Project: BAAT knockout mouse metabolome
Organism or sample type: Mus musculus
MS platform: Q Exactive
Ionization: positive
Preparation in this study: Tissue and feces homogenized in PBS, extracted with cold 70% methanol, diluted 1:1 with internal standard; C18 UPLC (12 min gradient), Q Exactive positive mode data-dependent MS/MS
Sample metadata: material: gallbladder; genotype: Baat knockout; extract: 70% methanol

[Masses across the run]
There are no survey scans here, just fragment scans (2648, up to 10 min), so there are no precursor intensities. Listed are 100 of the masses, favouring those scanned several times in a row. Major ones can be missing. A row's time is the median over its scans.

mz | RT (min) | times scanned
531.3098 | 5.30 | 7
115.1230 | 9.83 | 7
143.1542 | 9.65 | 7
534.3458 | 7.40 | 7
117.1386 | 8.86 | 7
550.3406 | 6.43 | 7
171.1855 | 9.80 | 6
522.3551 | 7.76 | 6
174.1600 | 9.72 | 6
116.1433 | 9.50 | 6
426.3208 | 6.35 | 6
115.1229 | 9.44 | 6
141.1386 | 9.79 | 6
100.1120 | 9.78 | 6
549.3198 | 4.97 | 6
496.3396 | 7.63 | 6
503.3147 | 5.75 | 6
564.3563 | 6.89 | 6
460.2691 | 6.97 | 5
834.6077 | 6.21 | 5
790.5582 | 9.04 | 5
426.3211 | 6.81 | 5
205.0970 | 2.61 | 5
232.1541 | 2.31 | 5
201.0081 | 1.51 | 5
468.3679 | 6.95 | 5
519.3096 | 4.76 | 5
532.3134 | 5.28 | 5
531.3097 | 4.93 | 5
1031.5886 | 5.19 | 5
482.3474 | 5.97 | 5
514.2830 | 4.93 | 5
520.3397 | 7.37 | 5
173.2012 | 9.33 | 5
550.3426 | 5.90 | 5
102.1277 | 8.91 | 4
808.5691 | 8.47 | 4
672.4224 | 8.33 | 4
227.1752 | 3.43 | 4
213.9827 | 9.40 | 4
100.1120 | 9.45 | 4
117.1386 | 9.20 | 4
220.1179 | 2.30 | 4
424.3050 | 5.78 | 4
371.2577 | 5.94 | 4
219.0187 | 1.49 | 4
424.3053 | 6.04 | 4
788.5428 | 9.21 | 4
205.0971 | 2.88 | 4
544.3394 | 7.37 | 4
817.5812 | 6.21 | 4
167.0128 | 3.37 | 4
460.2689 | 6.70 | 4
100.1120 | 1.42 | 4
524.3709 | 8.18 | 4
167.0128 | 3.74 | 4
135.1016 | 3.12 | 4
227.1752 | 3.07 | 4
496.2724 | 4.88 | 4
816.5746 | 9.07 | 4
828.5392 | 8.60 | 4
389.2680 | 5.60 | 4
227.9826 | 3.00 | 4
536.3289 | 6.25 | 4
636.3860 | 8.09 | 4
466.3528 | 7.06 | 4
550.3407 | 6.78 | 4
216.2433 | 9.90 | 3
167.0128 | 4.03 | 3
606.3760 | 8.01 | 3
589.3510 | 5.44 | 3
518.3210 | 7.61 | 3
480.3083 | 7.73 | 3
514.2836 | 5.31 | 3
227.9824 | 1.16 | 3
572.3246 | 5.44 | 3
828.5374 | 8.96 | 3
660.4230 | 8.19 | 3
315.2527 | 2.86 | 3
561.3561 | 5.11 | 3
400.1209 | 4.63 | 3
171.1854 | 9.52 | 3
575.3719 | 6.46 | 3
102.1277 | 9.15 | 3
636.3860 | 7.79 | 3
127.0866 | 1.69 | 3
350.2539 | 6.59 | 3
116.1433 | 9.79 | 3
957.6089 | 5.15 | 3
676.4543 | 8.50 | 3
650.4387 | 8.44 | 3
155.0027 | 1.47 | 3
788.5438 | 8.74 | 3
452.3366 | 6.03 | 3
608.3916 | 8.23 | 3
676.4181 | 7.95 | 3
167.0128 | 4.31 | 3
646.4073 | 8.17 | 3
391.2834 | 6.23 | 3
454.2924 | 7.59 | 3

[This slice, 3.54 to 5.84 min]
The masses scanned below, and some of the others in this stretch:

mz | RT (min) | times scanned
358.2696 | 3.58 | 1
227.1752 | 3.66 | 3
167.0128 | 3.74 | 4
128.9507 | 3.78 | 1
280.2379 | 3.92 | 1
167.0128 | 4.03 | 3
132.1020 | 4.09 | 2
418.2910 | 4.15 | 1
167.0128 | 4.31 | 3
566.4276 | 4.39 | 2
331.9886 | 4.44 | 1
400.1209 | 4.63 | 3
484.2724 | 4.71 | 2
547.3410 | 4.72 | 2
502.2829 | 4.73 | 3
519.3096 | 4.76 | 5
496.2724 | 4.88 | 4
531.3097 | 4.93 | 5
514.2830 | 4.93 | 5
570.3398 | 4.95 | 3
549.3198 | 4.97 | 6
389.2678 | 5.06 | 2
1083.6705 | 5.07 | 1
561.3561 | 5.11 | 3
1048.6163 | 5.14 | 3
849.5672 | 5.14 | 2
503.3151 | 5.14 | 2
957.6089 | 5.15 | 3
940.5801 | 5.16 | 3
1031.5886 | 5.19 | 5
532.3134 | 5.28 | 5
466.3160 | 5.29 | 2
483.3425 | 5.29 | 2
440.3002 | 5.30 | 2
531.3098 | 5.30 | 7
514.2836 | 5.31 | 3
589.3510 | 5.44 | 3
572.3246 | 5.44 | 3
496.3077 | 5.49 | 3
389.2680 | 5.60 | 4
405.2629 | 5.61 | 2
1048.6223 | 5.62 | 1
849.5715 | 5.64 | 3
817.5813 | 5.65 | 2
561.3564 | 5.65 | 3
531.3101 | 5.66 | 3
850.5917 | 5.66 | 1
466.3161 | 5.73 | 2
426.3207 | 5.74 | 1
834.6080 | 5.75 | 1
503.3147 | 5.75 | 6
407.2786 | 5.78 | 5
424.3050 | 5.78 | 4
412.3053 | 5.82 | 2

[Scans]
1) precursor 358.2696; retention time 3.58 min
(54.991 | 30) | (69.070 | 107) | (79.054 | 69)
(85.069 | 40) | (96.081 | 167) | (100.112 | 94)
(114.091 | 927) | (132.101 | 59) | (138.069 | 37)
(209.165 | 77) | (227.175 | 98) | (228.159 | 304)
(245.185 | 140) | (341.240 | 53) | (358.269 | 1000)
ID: Tentatively 6-[6-(6-aminohexanoylamino)hexanoylamino]hexanoic acid, NCCCCCC(=O)NCCCCCC(=O)NCCCCCC(=O)O (C18H35N3O4, [M+H]+).
Assigned peaks: 69.070: C5H9+ | 79.054: C6H7+ | 96.081: C6H10N+ | 100.112: C6H14N+ | 114.091: C6H12NO+ | 132.101: C6H14NO2+ | 209.165: C12H21N2O+ | 227.175: C12H23N2O2+ | 228.159: C12H22NO3+ | 245.185: C12H25N2O3+ | 358.269: C18H36N3O4+ precursor
Chance of each structure for C18H35N3O4 [M+H]+: 6-[6-(6-aminohexanoylamino)hexanoylamino]hexanoic acid, NCCCCCC(=O)NCCCCCC(=O)NCCCCCC(=O)O (0.69) | none of these (0.31)

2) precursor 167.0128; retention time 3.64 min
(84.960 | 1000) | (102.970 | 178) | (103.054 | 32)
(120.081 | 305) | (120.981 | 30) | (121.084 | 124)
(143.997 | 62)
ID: Reads as calcium adduct ion (CaC5H7N2O2+).

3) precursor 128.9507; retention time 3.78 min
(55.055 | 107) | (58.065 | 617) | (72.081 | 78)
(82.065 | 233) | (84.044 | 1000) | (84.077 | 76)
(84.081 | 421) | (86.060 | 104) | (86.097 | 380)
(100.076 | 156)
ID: No formula scored well. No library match.

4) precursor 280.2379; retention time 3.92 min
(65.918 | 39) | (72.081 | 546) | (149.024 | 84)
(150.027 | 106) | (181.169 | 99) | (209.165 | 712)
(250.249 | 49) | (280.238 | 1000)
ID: Likely formula C16H29N3O ([M+H]+, ion C16H30N3O+).
Assigned peaks: 72.081: C4H10N+ | 181.169: C11H21N2+ loss of C5H9NO | 209.165: C12H21N2O+ loss of C4H9N | 280.238: C16H30N3O+ precursor

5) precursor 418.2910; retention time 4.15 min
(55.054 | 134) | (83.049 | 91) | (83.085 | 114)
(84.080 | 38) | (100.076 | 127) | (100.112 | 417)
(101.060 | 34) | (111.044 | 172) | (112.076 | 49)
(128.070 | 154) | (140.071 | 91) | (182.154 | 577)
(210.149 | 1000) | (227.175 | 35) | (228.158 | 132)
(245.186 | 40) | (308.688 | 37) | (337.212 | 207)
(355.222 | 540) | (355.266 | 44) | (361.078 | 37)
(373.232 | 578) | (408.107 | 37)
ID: Best ion formula, uncertain: C20H40N3O6+.
Assigned peaks: 55.054: C4H7+ | 83.049: C5H7O+ | 83.085: C6H11+ | 100.076: C5H10NO+ | 100.112: C6H14N+ | 111.044: C6H7O2+ | 112.076: C6H10NO+ | 128.070: C6H10NO2+ | 140.071: C7H10NO2+ | 182.154: C11H20NO+ | 210.149: C12H20NO2+ | 228.158: C12H22NO3+ | 245.186: C12H25N2O3+ | 337.212: C18H29N2O4+ | 355.222: C18H31N2O5+ | 373.232: C18H33N2O6+ loss of C2H7N

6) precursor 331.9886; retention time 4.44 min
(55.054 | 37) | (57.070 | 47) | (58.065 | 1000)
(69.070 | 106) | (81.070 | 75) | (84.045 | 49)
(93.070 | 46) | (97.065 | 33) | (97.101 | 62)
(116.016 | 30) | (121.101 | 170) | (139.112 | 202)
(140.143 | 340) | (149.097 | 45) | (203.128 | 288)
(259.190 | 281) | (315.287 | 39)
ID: Fragments with one fitting formula: 121.101 C9H13+, 97.101 C7H13+, 81.070 C6H9+, 69.070 C5H9+, 58.065 C3H8N+. No formula scored well. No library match.

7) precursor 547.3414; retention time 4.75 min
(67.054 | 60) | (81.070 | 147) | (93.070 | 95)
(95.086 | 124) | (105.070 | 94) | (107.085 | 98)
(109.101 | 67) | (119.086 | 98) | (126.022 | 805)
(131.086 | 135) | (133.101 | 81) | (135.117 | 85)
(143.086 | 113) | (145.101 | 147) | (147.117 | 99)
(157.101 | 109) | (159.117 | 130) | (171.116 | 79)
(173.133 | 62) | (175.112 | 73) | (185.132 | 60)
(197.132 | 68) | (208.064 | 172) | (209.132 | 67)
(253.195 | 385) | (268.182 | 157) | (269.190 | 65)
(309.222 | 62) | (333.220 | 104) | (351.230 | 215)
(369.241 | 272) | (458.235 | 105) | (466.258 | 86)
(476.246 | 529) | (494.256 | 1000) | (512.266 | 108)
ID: Best ion formula, uncertain: C27H51N2O7S+. Another ion of the same compound would help confirm this.
Assigned peaks: 67.054: C5H7+ | 81.070: C6H9+ | 93.070: C7H9+ | 95.086: C7H11+ | 105.070: C8H9+ | 107.085: C8H11+ | 109.101: C8H13+ | 119.086: C9H11+ | 126.022: C2H8NO3S+ | 131.086: C10H11+ | 133.101: C10H13+ | 135.117: C10H15+ | 143.086: C11H11+ | 145.101: C11H13+ | 147.117: C11H15+ | 157.101: C12H13+ | 159.117: C12H15+ | 171.116: C13H15+ | 173.133: C13H17+ | 175.112: C12H15O+ | 185.132: C14H17+ | 197.132: C15H17+ | 208.064: C7H14NO4S+ | 253.195: C19H25+ | 268.182: C19H24O+• | 269.190: C19H25O+ | 333.220: C16H33N2O3S+ | 369.241: C16H37N2O5S+

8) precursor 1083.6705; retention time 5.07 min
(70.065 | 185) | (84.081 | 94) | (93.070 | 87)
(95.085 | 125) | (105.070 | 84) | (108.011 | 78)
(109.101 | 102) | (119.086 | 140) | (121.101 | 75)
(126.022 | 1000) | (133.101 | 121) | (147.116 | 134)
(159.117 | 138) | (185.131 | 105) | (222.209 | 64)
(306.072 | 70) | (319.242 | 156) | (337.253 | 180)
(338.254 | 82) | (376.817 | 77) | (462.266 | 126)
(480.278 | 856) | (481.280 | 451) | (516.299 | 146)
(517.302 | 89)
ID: Fragments with one fitting formula: 159.117 C12H15+, 147.116 C11H15+, 133.101 C10H13+, 121.101 C9H13+, 119.086 C9H11+, 109.101 C8H13+, 105.070 C8H9+, 95.085 C7H11+, 93.070 C7H9+, 84.081 C5H10N+, 70.065 C4H8N+. No formula scored well. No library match.

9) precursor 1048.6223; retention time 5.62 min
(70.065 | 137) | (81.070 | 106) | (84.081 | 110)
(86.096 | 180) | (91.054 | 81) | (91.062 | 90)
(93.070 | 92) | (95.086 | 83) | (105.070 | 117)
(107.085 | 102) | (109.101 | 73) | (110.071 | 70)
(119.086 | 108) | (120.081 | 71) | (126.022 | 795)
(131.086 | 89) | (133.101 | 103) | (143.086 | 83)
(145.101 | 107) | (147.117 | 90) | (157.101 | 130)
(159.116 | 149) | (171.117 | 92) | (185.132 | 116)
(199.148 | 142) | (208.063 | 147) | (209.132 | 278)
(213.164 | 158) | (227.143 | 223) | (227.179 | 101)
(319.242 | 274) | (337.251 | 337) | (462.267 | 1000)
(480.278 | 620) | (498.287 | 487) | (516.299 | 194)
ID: Fragments with one fitting formula: 171.117 C13H15+, 159.116 C12H15+, 157.101 C12H13+, 147.117 C11H15+, 145.101 C11H13+, 143.086 C11H11+, 133.101 C10H13+, 131.086 C10H11+, 120.081 C8H10N+, 119.086 C9H11+, 110.071 C5H8N3+, 109.101 C8H13+, 107.085 C8H11+, 105.070 C8H9+, 95.086 C7H11+, 93.070 C7H9+, 91.054 C7H7+, 86.096 C5H12N+, 84.081 C5H10N+, 81.070 C6H9+, 70.065 C4H8N+. No formula scored well. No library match.

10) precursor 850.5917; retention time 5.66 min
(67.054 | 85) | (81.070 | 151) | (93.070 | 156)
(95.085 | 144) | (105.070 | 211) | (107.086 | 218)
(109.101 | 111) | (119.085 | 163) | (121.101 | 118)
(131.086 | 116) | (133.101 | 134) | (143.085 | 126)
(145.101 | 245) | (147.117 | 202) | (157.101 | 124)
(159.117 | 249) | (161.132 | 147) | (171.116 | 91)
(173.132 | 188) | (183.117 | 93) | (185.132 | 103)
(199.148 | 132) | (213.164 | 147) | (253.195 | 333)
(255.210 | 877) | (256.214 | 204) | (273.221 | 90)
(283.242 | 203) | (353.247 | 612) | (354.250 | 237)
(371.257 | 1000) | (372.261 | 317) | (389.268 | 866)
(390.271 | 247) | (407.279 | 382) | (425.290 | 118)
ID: Fragments with one fitting formula: 173.132 C13H17+, 171.116 C13H15+, 161.132 C12H17+, 159.117 C12H15+, 157.101 C12H13+, 147.117 C11H15+, 145.101 C11H13+, 143.085 C11H11+, 133.101 C10H13+, 131.086 C10H11+, 121.101 C9H13+, 119.085 C9H11+, 109.101 C8H13+, 107.086 C8H11+, 105.070 C8H9+, 95.085 C7H11+, 93.070 C7H9+, 81.070 C6H9+, 67.054 C5H7+. No formula scored well. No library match.

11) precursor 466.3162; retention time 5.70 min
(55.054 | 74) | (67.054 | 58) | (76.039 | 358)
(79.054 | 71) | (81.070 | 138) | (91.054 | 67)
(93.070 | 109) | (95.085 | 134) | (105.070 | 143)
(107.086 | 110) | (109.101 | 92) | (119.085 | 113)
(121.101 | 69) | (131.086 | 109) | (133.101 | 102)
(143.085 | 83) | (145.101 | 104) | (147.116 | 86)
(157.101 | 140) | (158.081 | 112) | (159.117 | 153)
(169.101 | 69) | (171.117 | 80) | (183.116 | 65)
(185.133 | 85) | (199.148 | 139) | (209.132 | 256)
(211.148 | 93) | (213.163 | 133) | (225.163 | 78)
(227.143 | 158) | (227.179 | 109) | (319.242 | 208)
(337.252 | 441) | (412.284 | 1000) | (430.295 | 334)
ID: Putatively glycocholic acid (C26H43NO6, [M+H]+): CC(CCC(=O)NCC(=O)O)C1CCC2C3C(O)CC4CC(O)CCC4(C)C3CC(O)C12C. (Lipids and lipid-like molecules > Steroids and steroid derivatives).
Assigned peaks: 55.054: C4H7+ | 67.054: C5H7+ | 76.039: C2H6NO2+ | 79.054: C6H7+ | 81.070: C6H9+ | 91.054: C7H7+ | 93.070: C7H9+ | 95.085: C7H11+ | 105.070: C8H9+ | 107.086: C8H11+ | 109.101: C8H13+ | 119.085: C9H11+ | 121.101: C9H13+ | 131.086: C10H11+ | 133.101: C10H13+ | 143.085: C11H11+ | 145.101: C11H13+ | 147.116: C11H15+ | 157.101: C12H13+ | 158.081: C7H12NO3+ (*C(C)CCC(=O)NCC(=O)O) | 159.117: C12H15+ | 169.101: C13H13+ | 171.117: C13H15+ | 183.116: C14H15+ | 185.133: C14H17+ | 199.148: C15H19+ | 209.132: C16H17+ | 211.148: C16H19+ | 213.163: C16H21+ | 225.163: C17H21+ | 227.143: C16H19O+ | 227.179: C17H23+ | 319.242: C24H31+ | 337.252: C24H33O+ | 412.284: C26H38NO3+ loss of 3 H2O | 430.295: C26H40NO4+ loss of 2 H2O

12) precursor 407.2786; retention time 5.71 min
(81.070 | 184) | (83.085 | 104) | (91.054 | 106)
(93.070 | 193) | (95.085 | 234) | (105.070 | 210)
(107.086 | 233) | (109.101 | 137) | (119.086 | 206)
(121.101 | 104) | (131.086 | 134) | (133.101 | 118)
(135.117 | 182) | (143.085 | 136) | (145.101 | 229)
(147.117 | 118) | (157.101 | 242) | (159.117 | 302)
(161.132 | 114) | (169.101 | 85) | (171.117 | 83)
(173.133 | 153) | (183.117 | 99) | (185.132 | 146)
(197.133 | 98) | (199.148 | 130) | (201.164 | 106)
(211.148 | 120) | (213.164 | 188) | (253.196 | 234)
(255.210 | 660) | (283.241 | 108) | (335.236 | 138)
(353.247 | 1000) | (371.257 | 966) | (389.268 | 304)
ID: The ion is C24H39O5+.
Assigned peaks: 81.070: C6H9+ | 83.085: C6H11+ | 91.054: C7H7+ | 93.070: C7H9+ | 95.085: C7H11+ | 105.070: C8H9+ | 107.086: C8H11+ | 109.101: C8H13+ | 119.086: C9H11+ | 121.101: C9H13+ | 131.086: C10H11+ | 133.101: C10H13+ | 135.117: C10H15+ | 143.085: C11H11+ | 145.101: C11H13+ | 147.117: C11H15+ | 157.101: C12H13+ | 159.117: C12H15+ | 161.132: C12H17+ | 169.101: C13H13+ | 171.117: C13H15+ | 173.133: C13H17+ | 183.117: C14H15+ | 185.132: C14H17+ | 197.133: C15H17+ | 199.148: C15H19+ | 201.164: C15H21+ | 211.148: C16H19+ | 213.164: C16H21+ | 255.210: C19H27+ | 335.236: C24H31O+ | 353.247: C24H33O2+ loss of 3 H2O | 371.257: C24H35O3+ loss of 2 H2O | 389.268: C24H37O4+ loss of H2O

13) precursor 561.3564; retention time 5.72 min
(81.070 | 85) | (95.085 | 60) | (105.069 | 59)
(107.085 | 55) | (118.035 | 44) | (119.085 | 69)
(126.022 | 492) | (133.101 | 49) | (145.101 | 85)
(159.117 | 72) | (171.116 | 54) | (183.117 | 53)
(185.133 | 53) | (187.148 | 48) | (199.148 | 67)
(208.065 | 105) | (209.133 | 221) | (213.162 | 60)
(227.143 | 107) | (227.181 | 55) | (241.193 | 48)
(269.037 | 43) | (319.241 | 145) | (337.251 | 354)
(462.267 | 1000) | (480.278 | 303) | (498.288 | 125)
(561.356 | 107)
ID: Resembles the [M+NH4]+ spectrum of Taurocholic acid (CC(CCC(=O)NCCS(=O)(=O)O)C1CCC2C3C(O)CC4CC(O)CCC4(C)C3CC(O)C12C, m/z 533.3255); the precursor differs by +C2H4. Likely C28H49NO7S, observed as [M+NH4]+. Treat the relationship as a lead only.
Assigned peaks: 81.070: C6H9+ | 95.085: C7H11+ | 105.069: C8H9+ | 107.085: C8H11+ | 119.085: C9H11+ | 126.022: C2H8NO3S+ | 133.101: C10H13+ | 145.101: C11H13+ | 159.117: C12H15+ | 171.116: C13H15+ | 183.117: C14H15+ | 187.148: C14H19+ | 199.148: C15H19+ | 209.133: C16H17+ | 227.143: C16H19O+ | 319.241: C16H35N2O2S+ | 337.251: C16H37N2O3S+ | 462.267: C26H40NO4S+ | 480.278: C26H42NO5S+ | 498.288: C26H44NO6S+ | 561.356: C28H53N2O7S+ precursor

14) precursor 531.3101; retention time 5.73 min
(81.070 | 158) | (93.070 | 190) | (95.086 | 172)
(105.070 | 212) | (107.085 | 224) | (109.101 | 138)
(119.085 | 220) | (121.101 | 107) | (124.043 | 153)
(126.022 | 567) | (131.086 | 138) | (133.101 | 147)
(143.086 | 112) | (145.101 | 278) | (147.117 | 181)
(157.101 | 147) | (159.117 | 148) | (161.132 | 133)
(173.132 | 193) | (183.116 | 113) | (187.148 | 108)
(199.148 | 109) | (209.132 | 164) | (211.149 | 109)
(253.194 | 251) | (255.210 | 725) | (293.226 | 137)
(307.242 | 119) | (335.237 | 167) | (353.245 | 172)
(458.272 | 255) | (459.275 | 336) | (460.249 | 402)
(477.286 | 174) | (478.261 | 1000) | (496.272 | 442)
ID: Likely formula C26H43NO7S ([M+NH4]+, ion C26H47N2O7S+). Class: Steroids and steroid derivatives.
Assigned peaks: 81.070: C6H9+ | 93.070: C7H9+ | 95.086: C7H11+ | 105.070: C8H9+ | 107.085: C8H11+ | 109.101: C8H13+ | 119.085: C9H11+ | 121.101: C9H13+ | 124.043: C3H10NO2S+ | 126.022: C2H8NO3S+ | 131.086: C10H11+ | 133.101: C10H13+ | 143.086: C11H11+ | 145.101: C11H13+ | 147.117: C11H15+ | 157.101: C12H13+ | 159.117: C12H15+ | 161.132: C12H17+ | 173.132: C13H17+ | 183.116: C14H15+ | 187.148: C14H19+ | 199.148: C15H19+ | 211.149: C16H19+ | 253.194: C19H25+ | 255.210: C19H27+ | 293.226: C14H33N2O2S+ | 353.245: C16H37N2O4S+ | 460.249: C23H40O7S+• | 477.286: C24H45O7S+ loss of C2H2N2 | 478.261: C26H40NO5S+ loss of 2 H2O + NH3 | 496.272: C26H42NO6S+ loss of H2O + NH3

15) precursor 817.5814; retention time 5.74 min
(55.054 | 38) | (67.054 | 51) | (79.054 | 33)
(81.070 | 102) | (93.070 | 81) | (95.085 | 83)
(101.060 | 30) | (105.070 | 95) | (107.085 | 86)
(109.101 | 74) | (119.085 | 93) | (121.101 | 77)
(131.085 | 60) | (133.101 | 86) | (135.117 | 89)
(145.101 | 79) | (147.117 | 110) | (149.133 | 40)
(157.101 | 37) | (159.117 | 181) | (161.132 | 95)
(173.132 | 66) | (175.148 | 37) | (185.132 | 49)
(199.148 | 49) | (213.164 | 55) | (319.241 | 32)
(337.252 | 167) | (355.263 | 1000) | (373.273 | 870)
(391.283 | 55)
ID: The ion is C48H81O10+. Class: Steroids and steroid derivatives.
Assigned peaks: 67.054: C5H7+ | 81.070: C6H9+ | 93.070: C7H9+ | 95.085: C7H11+ | 105.070: C8H9+ | 107.085: C8H11+ | 109.101: C8H13+ | 119.085: C9H11+ | 121.101: C9H13+ | 131.085: C10H11+ | 133.101: C10H13+ | 135.117: C10H15+ | 145.101: C11H13+ | 147.117: C11H15+ | 159.117: C12H15+ | 161.132: C12H17+ | 173.132: C13H17+ | 185.132: C14H17+ | 199.148: C15H19+ | 213.164: C16H21+ | 337.252: C24H33O+ | 355.263: C24H35O2+ | 373.273: C24H37O3+ | 391.283: C24H39O4+

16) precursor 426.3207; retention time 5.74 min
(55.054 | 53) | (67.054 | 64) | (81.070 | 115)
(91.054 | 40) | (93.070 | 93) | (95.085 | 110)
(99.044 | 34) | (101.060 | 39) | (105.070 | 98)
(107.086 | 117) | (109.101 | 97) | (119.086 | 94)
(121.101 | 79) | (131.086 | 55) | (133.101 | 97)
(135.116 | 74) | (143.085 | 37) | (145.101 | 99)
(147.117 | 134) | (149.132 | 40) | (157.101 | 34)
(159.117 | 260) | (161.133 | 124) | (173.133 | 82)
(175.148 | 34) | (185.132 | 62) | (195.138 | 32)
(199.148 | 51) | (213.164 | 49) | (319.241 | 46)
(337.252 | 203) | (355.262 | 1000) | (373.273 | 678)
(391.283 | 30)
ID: [M+NH4]+ of C24H40O5, probably Muricholic acid, CC(CCC(=O)O)C1CCC2C3C(O)C(O)C4CC(O)CCC4(C)C3CCC12C. Class: Steroids and steroid derivatives.
Assigned peaks: 55.054: C4H7+ | 67.054: C5H7+ | 81.070: C6H9+ | 93.070: C7H9+ | 95.085: C7H11+ | 105.070: C8H9+ | 107.086: C8H11+ | 109.101: C8H13+ | 119.086: C9H11+ | 121.101: C9H13+ | 131.086: C10H11+ | 133.101: C10H13+ | 135.116: C10H15+ | 145.101: C11H13+ | 147.117: C11H15+ | 159.117: C12H15+ | 161.133: C12H17+ | 173.133: C13H17+ | 185.132: C14H17+ | 199.148: C15H19+ | 213.164: C16H21+ | 337.252: C24H33O+ | 355.262: C24H35O2+ | 373.273: C24H37O3+ loss of 2 H2O + NH3
Chance of each structure for C24H40O5 [M+NH4]+: Muricholic acid, CC(CCC(=O)O)C1CCC2C3C(O)C(O)C4CC(O)CCC4(C)C3CCC12C (0.72) | CC(CCC(=O)O)C1CCC2C3C(O)CC4CC(O)CCC4(C)C3C(O)CC12C (0.05) | none of these (0.23)

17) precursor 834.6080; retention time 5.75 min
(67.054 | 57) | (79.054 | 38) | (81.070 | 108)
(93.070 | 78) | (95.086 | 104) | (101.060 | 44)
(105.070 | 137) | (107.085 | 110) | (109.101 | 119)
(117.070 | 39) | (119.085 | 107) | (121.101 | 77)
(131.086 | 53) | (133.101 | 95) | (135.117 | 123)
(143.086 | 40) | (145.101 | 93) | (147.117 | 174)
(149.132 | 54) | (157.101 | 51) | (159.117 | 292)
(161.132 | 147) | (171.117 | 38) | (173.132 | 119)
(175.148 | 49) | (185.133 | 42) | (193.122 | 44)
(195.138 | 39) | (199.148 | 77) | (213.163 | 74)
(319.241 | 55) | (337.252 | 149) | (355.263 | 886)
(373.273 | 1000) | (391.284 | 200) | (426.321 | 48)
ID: Elutes with scan 16, and together they fit one molecule, C24H40O5, as [M+NH4]+ there and [2M+NH4]+ here. That would make the ion C48H84NO10+.
Assigned peaks: 67.054: C5H7+ | 81.070: C6H9+ | 93.070: C7H9+ | 95.086: C7H11+ | 101.060: C5H9O2+ | 105.070: C8H9+ | 107.085: C8H11+ | 109.101: C8H13+ | 119.085: C9H11+ | 121.101: C9H13+ | 131.086: C10H11+ | 133.101: C10H13+ | 135.117: C10H15+ | 145.101: C11H13+ | 147.117: C11H15+ | 149.132: C11H17+ | 157.101: C12H13+ | 159.117: C12H15+ | 161.132: C12H17+ | 173.132: C13H17+ | 175.148: C13H19+ | 185.133: C14H17+ | 193.122: C12H17O2+ | 199.148: C15H19+ | 213.163: C16H21+ | 319.241: C24H31+ | 337.252: C24H33O+ | 355.263: C24H35O2+ | 373.273: C24H37O3+ | 391.284: C24H39O4+ | 426.321: C24H44NO5+

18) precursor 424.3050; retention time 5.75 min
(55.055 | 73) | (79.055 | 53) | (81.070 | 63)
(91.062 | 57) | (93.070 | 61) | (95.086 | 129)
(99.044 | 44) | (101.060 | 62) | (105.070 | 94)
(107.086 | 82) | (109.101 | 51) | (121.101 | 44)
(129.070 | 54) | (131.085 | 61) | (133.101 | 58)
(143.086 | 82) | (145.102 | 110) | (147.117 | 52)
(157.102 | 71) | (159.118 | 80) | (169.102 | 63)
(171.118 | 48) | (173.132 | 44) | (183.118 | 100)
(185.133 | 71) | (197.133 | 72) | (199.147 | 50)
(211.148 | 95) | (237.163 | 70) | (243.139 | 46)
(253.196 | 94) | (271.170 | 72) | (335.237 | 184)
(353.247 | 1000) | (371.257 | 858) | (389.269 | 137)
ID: Tentative: 3-Dehydrocholic acid (C24H38O5, [M+NH4]+), CC(CCC(=O)O)C1CCC2C3C(O)CC4CC(=O)CCC4(C)C3CC(O)C12C, or a close isomer. Compound class: Lipids and lipid-like molecules > Steroids and steroid derivatives.
Assigned peaks: 55.055: C4H7+ | 79.055: C6H7+ | 81.070: C6H9+ | 93.070: C7H9+ | 95.086: C7H11+ | 99.044: C5H7O2+ | 101.060: C5H9O2+ | 105.070: C8H9+ | 107.086: C8H11+ | 121.101: C9H13+ | 131.085: C10H11+ | 133.101: C10H13+ | 143.086: C11H11+ | 145.102: C11H13+ | 147.117: C11H15+ | 157.102: C12H13+ | 159.118: C12H15+ | 169.102: C13H13+ | 171.118: C13H15+ | 173.132: C13H17+ | 185.133: C14H17+ | 197.133: C15H17+ | 199.147: C15H19+ | 211.148: C16H19+ | 335.237: C24H31O+ | 353.247: C24H33O2+ | 371.257: C24H35O3+ loss of 2 H2O + NH3

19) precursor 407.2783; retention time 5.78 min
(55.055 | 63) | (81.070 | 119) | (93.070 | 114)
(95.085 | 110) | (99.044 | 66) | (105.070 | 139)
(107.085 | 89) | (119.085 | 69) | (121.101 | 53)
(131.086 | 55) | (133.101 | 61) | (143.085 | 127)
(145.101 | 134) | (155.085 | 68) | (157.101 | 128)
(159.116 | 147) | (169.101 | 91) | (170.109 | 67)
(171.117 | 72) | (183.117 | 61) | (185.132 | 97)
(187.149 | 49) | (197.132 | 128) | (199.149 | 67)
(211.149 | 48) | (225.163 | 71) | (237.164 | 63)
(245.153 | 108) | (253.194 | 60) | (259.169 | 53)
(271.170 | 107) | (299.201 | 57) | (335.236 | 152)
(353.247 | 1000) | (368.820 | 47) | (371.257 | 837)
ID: Comes out with scan 18, and the two masses fit one molecule, C24H38O5, as [M+NH4]+ there and [M+H]+ here. So this ion is probably C24H39O5+.
Assigned peaks: 55.055: C4H7+ | 81.070: C6H9+ | 93.070: C7H9+ | 95.085: C7H11+ | 99.044: C5H7O2+ | 105.070: C8H9+ | 107.085: C8H11+ | 119.085: C9H11+ | 121.101: C9H13+ | 131.086: C10H11+ | 133.101: C10H13+ | 143.085: C11H11+ | 145.101: C11H13+ | 155.085: C12H11+ | 157.101: C12H13+ | 159.116: C12H15+ | 169.101: C13H13+ | 171.117: C13H15+ | 183.117: C14H15+ | 185.132: C14H17+ | 187.149: C14H19+ | 197.132: C15H17+ | 211.149: C16H19+ | 245.153: C16H21O2+ | 259.169: C17H23O2+ | 335.236: C24H31O+ | 353.247: C24H33O2+ loss of 3 H2O | 371.257: C24H35O3+ loss of 2 H2O

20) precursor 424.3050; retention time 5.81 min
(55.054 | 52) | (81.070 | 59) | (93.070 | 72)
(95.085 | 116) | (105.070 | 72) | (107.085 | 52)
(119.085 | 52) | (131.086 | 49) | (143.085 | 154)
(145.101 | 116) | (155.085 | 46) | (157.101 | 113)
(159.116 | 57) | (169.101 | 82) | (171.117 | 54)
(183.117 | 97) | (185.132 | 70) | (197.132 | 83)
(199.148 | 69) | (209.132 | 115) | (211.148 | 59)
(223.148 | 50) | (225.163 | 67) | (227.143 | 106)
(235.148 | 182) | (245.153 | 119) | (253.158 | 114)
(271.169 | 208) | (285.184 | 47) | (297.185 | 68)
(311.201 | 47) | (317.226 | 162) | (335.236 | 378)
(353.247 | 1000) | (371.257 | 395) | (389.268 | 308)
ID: The ion is C24H42NO5+.
Assigned peaks: 55.054: C4H7+ | 81.070: C6H9+ | 93.070: C7H9+ | 95.085: C7H11+ | 105.070: C8H9+ | 107.085: C8H11+ | 119.085: C9H11+ | 131.086: C10H11+ | 143.085: C11H11+ | 145.101: C11H13+ | 155.085: C12H11+ | 157.101: C12H13+ | 159.116: C12H15+ | 169.101: C13H13+ | 171.117: C13H15+ | 183.117: C14H15+ | 185.132: C14H17+ | 197.132: C15H17+ | 199.148: C15H19+ | 209.132: C16H17+ | 211.148: C16H19+ | 223.148: C17H19+ | 225.163: C17H21+ | 227.143: C16H19O+ | 311.201: C21H27O2+ | 335.236: C24H31O+ | 353.247: C24H33O2+ | 371.257: C24H35O3+ loss of 2 H2O + NH3 | 389.268: C24H37O4+ loss of H2O + NH3

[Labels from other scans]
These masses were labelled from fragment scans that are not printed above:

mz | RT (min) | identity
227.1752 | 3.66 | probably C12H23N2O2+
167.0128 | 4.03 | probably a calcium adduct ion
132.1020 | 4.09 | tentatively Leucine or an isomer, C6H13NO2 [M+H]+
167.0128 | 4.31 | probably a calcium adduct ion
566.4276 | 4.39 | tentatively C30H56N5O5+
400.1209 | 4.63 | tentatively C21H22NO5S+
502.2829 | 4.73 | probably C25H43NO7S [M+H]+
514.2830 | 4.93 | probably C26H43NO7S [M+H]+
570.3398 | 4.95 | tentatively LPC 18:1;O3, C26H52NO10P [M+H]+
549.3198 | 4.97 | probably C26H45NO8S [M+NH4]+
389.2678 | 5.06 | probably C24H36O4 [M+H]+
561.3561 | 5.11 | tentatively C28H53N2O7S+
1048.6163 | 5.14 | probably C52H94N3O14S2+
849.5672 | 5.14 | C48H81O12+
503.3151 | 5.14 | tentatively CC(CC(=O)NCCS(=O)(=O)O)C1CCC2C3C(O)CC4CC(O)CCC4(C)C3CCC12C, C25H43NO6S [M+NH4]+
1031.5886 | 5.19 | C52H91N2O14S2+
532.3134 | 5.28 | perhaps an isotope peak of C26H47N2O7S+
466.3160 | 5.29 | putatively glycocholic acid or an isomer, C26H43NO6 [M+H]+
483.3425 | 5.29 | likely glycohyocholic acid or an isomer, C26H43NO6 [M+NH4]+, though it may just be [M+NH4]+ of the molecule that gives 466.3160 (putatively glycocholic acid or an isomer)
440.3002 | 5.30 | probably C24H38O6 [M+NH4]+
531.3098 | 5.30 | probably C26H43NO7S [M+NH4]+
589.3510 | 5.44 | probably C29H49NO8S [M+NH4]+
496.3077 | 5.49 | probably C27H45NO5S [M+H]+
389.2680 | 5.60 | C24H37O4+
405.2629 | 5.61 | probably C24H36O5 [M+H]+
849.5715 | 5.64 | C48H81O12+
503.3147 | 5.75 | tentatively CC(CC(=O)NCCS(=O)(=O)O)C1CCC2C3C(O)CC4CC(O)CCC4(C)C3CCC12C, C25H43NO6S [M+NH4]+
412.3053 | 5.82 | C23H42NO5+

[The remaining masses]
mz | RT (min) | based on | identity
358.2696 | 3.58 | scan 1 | tentatively 6-[6-(6-aminohexanoylamino)hexanoylamino]hexanoic acid, C18H35N3O4 [M+H]+, usually a lab contaminant
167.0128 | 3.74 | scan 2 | probably a calcium adduct ion
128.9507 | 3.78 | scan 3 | unknown
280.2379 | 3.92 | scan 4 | probably C16H29N3O [M+H]+
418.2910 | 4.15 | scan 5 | tentatively C20H40N3O6+
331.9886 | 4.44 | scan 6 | unknown
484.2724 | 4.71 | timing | probably [M+H-H2O]+ of the molecule that gives 502.2829 (C25H43NO7S)
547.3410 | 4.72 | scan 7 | tentatively C27H51N2O7S+
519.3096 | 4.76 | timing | probably [M+NH4]+ of the molecule that gives 502.2829 (C25H43NO7S)
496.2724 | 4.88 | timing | probably [M+H-H2O]+ of the molecule that gives 514.2830 (C26H43NO7S)
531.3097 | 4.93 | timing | probably [M+NH4]+ of the molecule that gives 514.2830 (C26H43NO7S)
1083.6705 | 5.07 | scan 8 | unknown
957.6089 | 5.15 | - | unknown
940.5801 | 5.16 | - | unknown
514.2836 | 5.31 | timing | probably [M+H]+ of the molecule that gives 531.3098 (C26H43NO7S)
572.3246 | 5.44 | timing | probably [M+H]+ of the molecule that gives 589.3510 (C29H49NO8S)
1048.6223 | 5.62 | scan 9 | unknown
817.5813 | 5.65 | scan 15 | C48H81O10+
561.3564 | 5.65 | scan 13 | probably C28H49NO7S [M+NH4]+
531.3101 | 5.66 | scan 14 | probably C26H43NO7S [M+NH4]+
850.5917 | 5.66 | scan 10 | unknown
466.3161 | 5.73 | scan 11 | putatively glycocholic acid, C26H43NO6 [M+H]+
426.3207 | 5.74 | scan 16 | likely Muricholic acid, C24H40O5 [M+NH4]+
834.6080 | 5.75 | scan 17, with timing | probably [2M+NH4]+ of the molecule that gives 426.3207 (likely Muricholic acid)
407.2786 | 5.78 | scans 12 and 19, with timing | probably [M+H]+ of the molecule that gives 424.3050 (tentatively 3-Dehydrocholic acid or an isomer)
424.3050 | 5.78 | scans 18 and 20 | tentatively 3-Dehydrocholic acid or an isomer, C24H38O5 [M+NH4]+

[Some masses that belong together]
- At 4.73 min, 3 masses probably come from one molecule, C25H43NO7S: 502.2829 [M+H]+, 519.3096 [M+NH4]+ and 484.2724 [M+H-H2O]+.
- At 4.93 min, 3 masses probably come from one molecule, C26H43NO7S: 514.2830 [M+H]+, 531.3097 [M+NH4]+ and 496.2724 [M+H-H2O]+.
- At 5.30 min, 2 masses probably come from one molecule, C26H43NO7S: 531.3098 [M+NH4]+ and 514.2836 [M+H]+.
- At 5.44 min, 2 masses probably come from one molecule, C29H49NO8S: 589.3510 [M+NH4]+ and 572.3246 [M+H]+.
- At 5.74 min, 2 masses probably come from one molecule, likely Muricholic acid (C24H40O5): 426.3207 [M+NH4]+ and 834.6080 [2M+NH4]+.
- At 5.78 min, 2 masses probably come from one molecule, tentatively 3-Dehydrocholic acid or an isomer (C24H38O5): 424.3050 [M+NH4]+ and 407.2786 [M+H]+.